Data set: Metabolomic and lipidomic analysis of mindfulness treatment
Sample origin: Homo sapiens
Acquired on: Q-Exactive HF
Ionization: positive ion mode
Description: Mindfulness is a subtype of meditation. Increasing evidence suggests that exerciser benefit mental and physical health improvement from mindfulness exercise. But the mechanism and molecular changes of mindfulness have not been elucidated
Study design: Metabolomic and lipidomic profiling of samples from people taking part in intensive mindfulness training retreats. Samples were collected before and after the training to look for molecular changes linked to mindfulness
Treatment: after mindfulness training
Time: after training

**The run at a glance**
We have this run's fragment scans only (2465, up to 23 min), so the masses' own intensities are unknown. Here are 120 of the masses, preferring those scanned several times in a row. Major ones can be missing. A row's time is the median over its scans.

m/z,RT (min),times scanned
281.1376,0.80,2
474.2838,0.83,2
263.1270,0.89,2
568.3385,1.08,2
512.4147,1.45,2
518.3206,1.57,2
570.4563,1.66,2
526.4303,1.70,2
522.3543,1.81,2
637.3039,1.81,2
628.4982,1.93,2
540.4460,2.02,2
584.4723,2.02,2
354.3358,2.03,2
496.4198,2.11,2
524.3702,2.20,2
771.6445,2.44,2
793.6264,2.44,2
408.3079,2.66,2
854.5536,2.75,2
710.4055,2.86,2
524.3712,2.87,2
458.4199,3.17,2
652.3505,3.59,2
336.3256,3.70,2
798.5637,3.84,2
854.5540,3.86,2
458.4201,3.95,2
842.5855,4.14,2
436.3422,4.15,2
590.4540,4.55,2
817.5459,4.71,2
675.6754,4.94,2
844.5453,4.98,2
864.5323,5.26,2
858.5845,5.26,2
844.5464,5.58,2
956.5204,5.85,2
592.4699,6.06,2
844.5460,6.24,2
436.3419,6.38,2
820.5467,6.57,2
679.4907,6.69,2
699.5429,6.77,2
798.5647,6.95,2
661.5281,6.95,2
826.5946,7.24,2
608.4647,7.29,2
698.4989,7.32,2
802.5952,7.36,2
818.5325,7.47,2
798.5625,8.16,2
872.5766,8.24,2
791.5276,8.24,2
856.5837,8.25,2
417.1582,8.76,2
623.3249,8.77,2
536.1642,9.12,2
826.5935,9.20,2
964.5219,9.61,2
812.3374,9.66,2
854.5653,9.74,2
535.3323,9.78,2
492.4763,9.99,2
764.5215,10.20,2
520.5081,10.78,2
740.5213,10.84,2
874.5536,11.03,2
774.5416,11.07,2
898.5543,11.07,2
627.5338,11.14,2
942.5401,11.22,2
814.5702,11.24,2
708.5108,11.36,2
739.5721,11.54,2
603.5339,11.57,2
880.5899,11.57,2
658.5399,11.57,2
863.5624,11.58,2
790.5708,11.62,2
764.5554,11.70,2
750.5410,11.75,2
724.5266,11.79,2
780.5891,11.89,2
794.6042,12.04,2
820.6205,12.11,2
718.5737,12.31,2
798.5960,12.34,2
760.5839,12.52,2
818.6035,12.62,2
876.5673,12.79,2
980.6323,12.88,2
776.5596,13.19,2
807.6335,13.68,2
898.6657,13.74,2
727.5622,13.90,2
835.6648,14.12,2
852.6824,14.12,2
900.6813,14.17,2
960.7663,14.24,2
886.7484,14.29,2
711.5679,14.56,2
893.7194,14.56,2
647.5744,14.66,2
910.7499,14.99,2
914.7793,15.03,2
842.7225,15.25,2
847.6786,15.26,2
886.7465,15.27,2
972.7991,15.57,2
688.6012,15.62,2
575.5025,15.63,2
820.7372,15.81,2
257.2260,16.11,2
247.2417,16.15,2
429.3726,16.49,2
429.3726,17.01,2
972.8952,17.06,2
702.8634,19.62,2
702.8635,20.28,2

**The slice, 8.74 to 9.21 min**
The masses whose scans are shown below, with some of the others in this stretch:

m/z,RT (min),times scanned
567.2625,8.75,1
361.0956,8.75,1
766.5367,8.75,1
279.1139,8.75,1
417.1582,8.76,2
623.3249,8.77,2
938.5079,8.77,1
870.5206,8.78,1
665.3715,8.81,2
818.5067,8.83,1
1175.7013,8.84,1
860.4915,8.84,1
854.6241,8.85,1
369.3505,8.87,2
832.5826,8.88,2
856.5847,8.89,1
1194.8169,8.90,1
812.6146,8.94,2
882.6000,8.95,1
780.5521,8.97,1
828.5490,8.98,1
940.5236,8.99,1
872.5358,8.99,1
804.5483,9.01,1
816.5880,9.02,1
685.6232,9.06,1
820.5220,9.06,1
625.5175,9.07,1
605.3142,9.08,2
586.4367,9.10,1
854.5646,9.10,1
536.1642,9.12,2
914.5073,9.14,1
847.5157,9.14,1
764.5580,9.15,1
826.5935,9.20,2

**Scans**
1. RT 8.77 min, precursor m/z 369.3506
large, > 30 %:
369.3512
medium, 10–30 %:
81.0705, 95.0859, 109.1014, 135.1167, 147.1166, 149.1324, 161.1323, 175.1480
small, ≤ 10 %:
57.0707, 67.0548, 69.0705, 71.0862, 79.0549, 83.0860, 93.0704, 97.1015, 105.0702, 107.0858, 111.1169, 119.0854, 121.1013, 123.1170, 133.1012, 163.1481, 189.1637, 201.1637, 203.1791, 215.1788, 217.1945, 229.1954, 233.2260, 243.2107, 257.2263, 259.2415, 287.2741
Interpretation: Ion formula C27H45+; adduct and structure open. (p = 1.00).
Peaks:
57.0707 = C4H9+
67.0548 = C5H7+
69.0705 = C5H9+
71.0862 = C5H11+
79.0549 = C6H7+
81.0705 = C6H9+
83.0860 = C6H11+
93.0704 = C7H9+
95.0859 = C7H11+
97.1015 = C7H13+
105.0702 = C8H9+
107.0858 = C8H11+
109.1014 = C8H13+
111.1169 = C8H15+
119.0854 = C9H11+
121.1013 = C9H13+
123.1170 = C9H15+
133.1012 = C10H13+
135.1167 = C10H15+
147.1166 = C11H15+
149.1324 = C11H17+
161.1323 = C12H17+
163.1481 = C12H19+
175.1480 = C13H19+
189.1637 = C14H21+
201.1637 = C15H21+
203.1791 = C15H23+
229.1954 = C17H25+
233.2260 = C17H29+
243.2107 = C18H27+
257.2263 = C19H29+
287.2741 = C21H35+ (C6H10 lost)
369.3512 = precursor

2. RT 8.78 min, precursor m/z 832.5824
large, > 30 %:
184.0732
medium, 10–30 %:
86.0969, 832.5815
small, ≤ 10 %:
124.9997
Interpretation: phosphatidylcholine; PC 40:7; C48H82NO8P; [M+H]+.
Peaks:
86.0969 = C5H12N+
124.9997 = C2H6O4P+
184.0732 = C5H15NO4P+
832.5815 = precursor

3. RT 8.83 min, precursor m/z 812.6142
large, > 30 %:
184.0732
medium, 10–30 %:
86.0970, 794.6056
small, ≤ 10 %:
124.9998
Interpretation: Level 3: PC 38:3 | C46H86NO8P | [M+H]+. Only the total of carbons and double bonds is known.
Peaks:
86.0970 = C5H12N+
124.9998 = C2H6O4P+
184.0732 = C5H15NO4P+
794.6056 = C46H85NO7P+ (H2O lost)

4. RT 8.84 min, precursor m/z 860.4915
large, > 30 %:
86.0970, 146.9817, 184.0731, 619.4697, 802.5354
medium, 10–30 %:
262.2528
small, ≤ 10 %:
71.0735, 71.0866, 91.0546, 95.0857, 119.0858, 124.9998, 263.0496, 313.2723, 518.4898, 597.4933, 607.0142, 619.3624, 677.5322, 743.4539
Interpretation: Low-mass fragments fit 119.0858 C9H11+, 95.0857 C7H11+, 91.0546 C7H7+, 86.0970 C5H12N+. No confident formula. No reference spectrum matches.

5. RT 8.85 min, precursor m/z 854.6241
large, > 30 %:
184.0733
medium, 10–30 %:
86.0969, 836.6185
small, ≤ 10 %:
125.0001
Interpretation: Neutral losses: H2O to 836.6185. Low-mass fragments fit 86.0969 C5H12N+. No confident formula. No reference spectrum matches.

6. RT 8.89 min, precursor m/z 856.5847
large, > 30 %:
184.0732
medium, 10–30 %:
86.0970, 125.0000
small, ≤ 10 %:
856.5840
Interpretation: phosphatidylcholine; PC 42:9; C50H82NO8P; [M+H]+.
Peaks:
86.0970 = C5H12N+
125.0000 = C2H6O4P+
184.0732 = C5H15NO4P+
856.5840 = precursor

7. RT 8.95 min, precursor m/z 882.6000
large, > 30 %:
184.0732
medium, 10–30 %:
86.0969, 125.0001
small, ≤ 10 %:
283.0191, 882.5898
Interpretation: Level 3: PC 44:10 | C52H84NO8P | [M+H]+.
Peaks:
86.0969 = C5H12N+
125.0001 = C2H6O4P+
184.0732 = C5H15NO4P+

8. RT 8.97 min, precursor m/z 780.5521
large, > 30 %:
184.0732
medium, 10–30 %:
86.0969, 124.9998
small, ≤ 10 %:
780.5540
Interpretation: Lipid: PC 36:5 (C44H78NO8P, [M+H]+). Sum composition; the individual chains are not resolved.
Peaks:
86.0969 = C5H12N+
124.9998 = C2H6O4P+
184.0732 = C5H15NO4P+
780.5540 = precursor

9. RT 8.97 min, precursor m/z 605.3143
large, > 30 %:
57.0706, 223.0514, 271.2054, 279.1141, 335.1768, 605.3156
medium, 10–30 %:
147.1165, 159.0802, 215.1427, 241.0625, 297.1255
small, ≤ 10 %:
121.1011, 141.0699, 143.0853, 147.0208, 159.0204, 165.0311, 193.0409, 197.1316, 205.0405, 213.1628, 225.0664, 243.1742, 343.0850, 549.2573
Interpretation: C33H50O6P2, seen as [M+H]+. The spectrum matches Bis (2,4-di-tert-butylphenyl) pentaerythritol diphosphite, CC(C)(C)c1ccc(OP2OCC3(CO2)COP(Oc2ccc(C(C)(C)C)cc2C(C)(C)C)OC3)c(C(C)(C)C)c1 (MSI level 2).
Peaks:
57.0706 = C4H9+
121.1011 = C9H13+
141.0699 = C11H9+
143.0853 = C11H11+
147.0208 = C5H8O3P+
147.1165 = C11H15+
159.0204 = C6H8O3P+
159.0802 = C11H11O+
197.1316 = C8H22O3P+
205.0405 = C4H15O5P2+
215.1427 = C15H19O+
243.1742 = C17H23O+
271.2054 = C19H27O+
605.3156 = precursor

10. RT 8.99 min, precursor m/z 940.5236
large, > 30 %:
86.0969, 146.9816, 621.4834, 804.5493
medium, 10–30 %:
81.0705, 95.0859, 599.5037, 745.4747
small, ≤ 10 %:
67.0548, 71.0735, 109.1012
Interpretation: Low-mass fragments fit 95.0859 C7H11+, 86.0969 C5H12N+, 81.0705 C6H9+, 67.0548 C5H7+. No confident formula. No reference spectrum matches.

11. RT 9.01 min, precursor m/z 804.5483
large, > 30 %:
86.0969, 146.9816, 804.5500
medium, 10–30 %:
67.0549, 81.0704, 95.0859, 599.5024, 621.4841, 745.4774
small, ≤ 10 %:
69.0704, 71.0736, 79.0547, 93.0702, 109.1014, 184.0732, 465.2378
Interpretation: Ion formula C44H80NNaO8P+; adduct and structure open. (p = 1.00). Class: Glycerophospholipids.
Peaks:
67.0549 = C5H7+
69.0704 = C5H9+
79.0547 = C6H7+
81.0704 = C6H9+
86.0969 = C5H12N+
93.0702 = C7H9+
95.0859 = C7H11+
109.1014 = C8H13+
146.9816 = C2H5NaO4P+
465.2378 = C23H39NaO6P+
745.4774 = C41H71NaO8P+ (C3H9N lost)
804.5500 = precursor

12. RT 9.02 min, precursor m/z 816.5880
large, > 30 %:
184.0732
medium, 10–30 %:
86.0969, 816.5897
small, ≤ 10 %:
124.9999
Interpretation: ether phosphatidylcholine; PC O-40:8; C48H82NO7P; [M+H]+.
Peaks:
86.0969 = C5H12N+
124.9999 = C2H6O4P+
184.0732 = C5H15NO4P+
816.5897 = precursor

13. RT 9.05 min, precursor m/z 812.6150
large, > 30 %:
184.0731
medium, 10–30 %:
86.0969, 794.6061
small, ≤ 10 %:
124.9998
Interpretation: Fragments are those of a phosphatidylcholine. Mass fits PC 38:3, C46H86NO8P, as [M+H]+. Sum composition; the individual chains are not resolved.
Peaks:
86.0969 = C5H12N+
124.9998 = C2H6O4P+
184.0731 = C5H15NO4P+
794.6061 = C46H85NO7P+ (H2O lost)

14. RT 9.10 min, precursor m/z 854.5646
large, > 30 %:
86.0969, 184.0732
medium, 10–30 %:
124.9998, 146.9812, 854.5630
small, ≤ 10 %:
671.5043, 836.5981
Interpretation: Tentative composition C48H82NNaO8P+. Another ion of the same compound would help confirm this. (p = 0.75).
Peaks:
86.0969 = C5H12N+
854.5630 = precursor

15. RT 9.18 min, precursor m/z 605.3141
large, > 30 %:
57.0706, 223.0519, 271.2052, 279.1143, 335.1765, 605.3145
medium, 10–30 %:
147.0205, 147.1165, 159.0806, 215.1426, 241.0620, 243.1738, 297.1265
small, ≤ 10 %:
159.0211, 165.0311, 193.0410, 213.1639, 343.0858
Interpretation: Level 2: Bis (2,4-di-tert-butylphenyl) pentaerythritol diphosphite | C33H50O6P2 | [M+H]+ | CC(C)(C)c1ccc(OP2OCC3(CO2)COP(Oc2ccc(C(C)(C)C)cc2C(C)(C)C)OC3)c(C(C)(C)C)c1.
Peaks:
57.0706 = C4H9+
147.0205 = C5H8O3P+
147.1165 = C11H15+
159.0211 = C6H8O3P+
159.0806 = C11H11O+
213.1639 = C16H21+
223.0519 = C11H12O3P+
271.2052 = C19H27O+
279.1143 = C15H20O3P+
343.0858 = C15H21O5P2+
605.3145 = precursor

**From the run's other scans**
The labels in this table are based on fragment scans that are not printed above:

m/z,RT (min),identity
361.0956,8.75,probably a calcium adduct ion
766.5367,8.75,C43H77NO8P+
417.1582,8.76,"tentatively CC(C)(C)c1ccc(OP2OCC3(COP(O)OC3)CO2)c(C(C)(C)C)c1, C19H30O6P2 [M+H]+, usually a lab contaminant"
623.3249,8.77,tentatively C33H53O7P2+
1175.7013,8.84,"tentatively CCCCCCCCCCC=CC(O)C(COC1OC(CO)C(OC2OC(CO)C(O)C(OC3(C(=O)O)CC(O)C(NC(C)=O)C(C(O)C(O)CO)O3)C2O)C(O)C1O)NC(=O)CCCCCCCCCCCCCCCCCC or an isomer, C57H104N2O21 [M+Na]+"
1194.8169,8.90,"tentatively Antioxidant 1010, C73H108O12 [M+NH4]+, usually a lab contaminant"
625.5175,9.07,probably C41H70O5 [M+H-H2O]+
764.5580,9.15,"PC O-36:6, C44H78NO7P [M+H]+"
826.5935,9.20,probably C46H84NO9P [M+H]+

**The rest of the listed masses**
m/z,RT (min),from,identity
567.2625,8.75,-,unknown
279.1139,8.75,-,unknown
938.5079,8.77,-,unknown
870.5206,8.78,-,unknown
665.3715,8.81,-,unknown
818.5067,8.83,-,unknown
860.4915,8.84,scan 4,unknown
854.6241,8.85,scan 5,unknown
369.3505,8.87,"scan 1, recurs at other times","C27H45+ (perhaps background, or a peak's tail)"
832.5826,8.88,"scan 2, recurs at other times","PC 40:7, C48H82NO8P [M+H]+ (perhaps background, or a peak's tail)"
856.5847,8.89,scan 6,"PC 42:9, C50H82NO8P [M+H]+"
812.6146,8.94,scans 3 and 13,"PC 38:3, C46H86NO8P [M+H]+"
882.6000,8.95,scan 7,"PC 44:10, C52H84NO8P [M+H]+"
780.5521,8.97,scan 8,"PC 36:5, C44H78NO8P [M+H]+"
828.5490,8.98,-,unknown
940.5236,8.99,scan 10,unknown
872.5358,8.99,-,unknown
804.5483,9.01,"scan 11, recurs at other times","C44H80NNaO8P+ (perhaps background, or a peak's tail)"
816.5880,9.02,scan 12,"PC O-40:8, C48H82NO7P [M+H]+"
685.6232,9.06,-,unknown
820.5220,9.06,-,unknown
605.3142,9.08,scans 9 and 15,"putatively Bis (2,4-di-tert-butylphenyl) pentaerythritol diphosphite, C33H50O6P2 [M+H]+, usually a lab contaminant"
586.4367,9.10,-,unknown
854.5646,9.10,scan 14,tentatively C48H82NNaO8P+
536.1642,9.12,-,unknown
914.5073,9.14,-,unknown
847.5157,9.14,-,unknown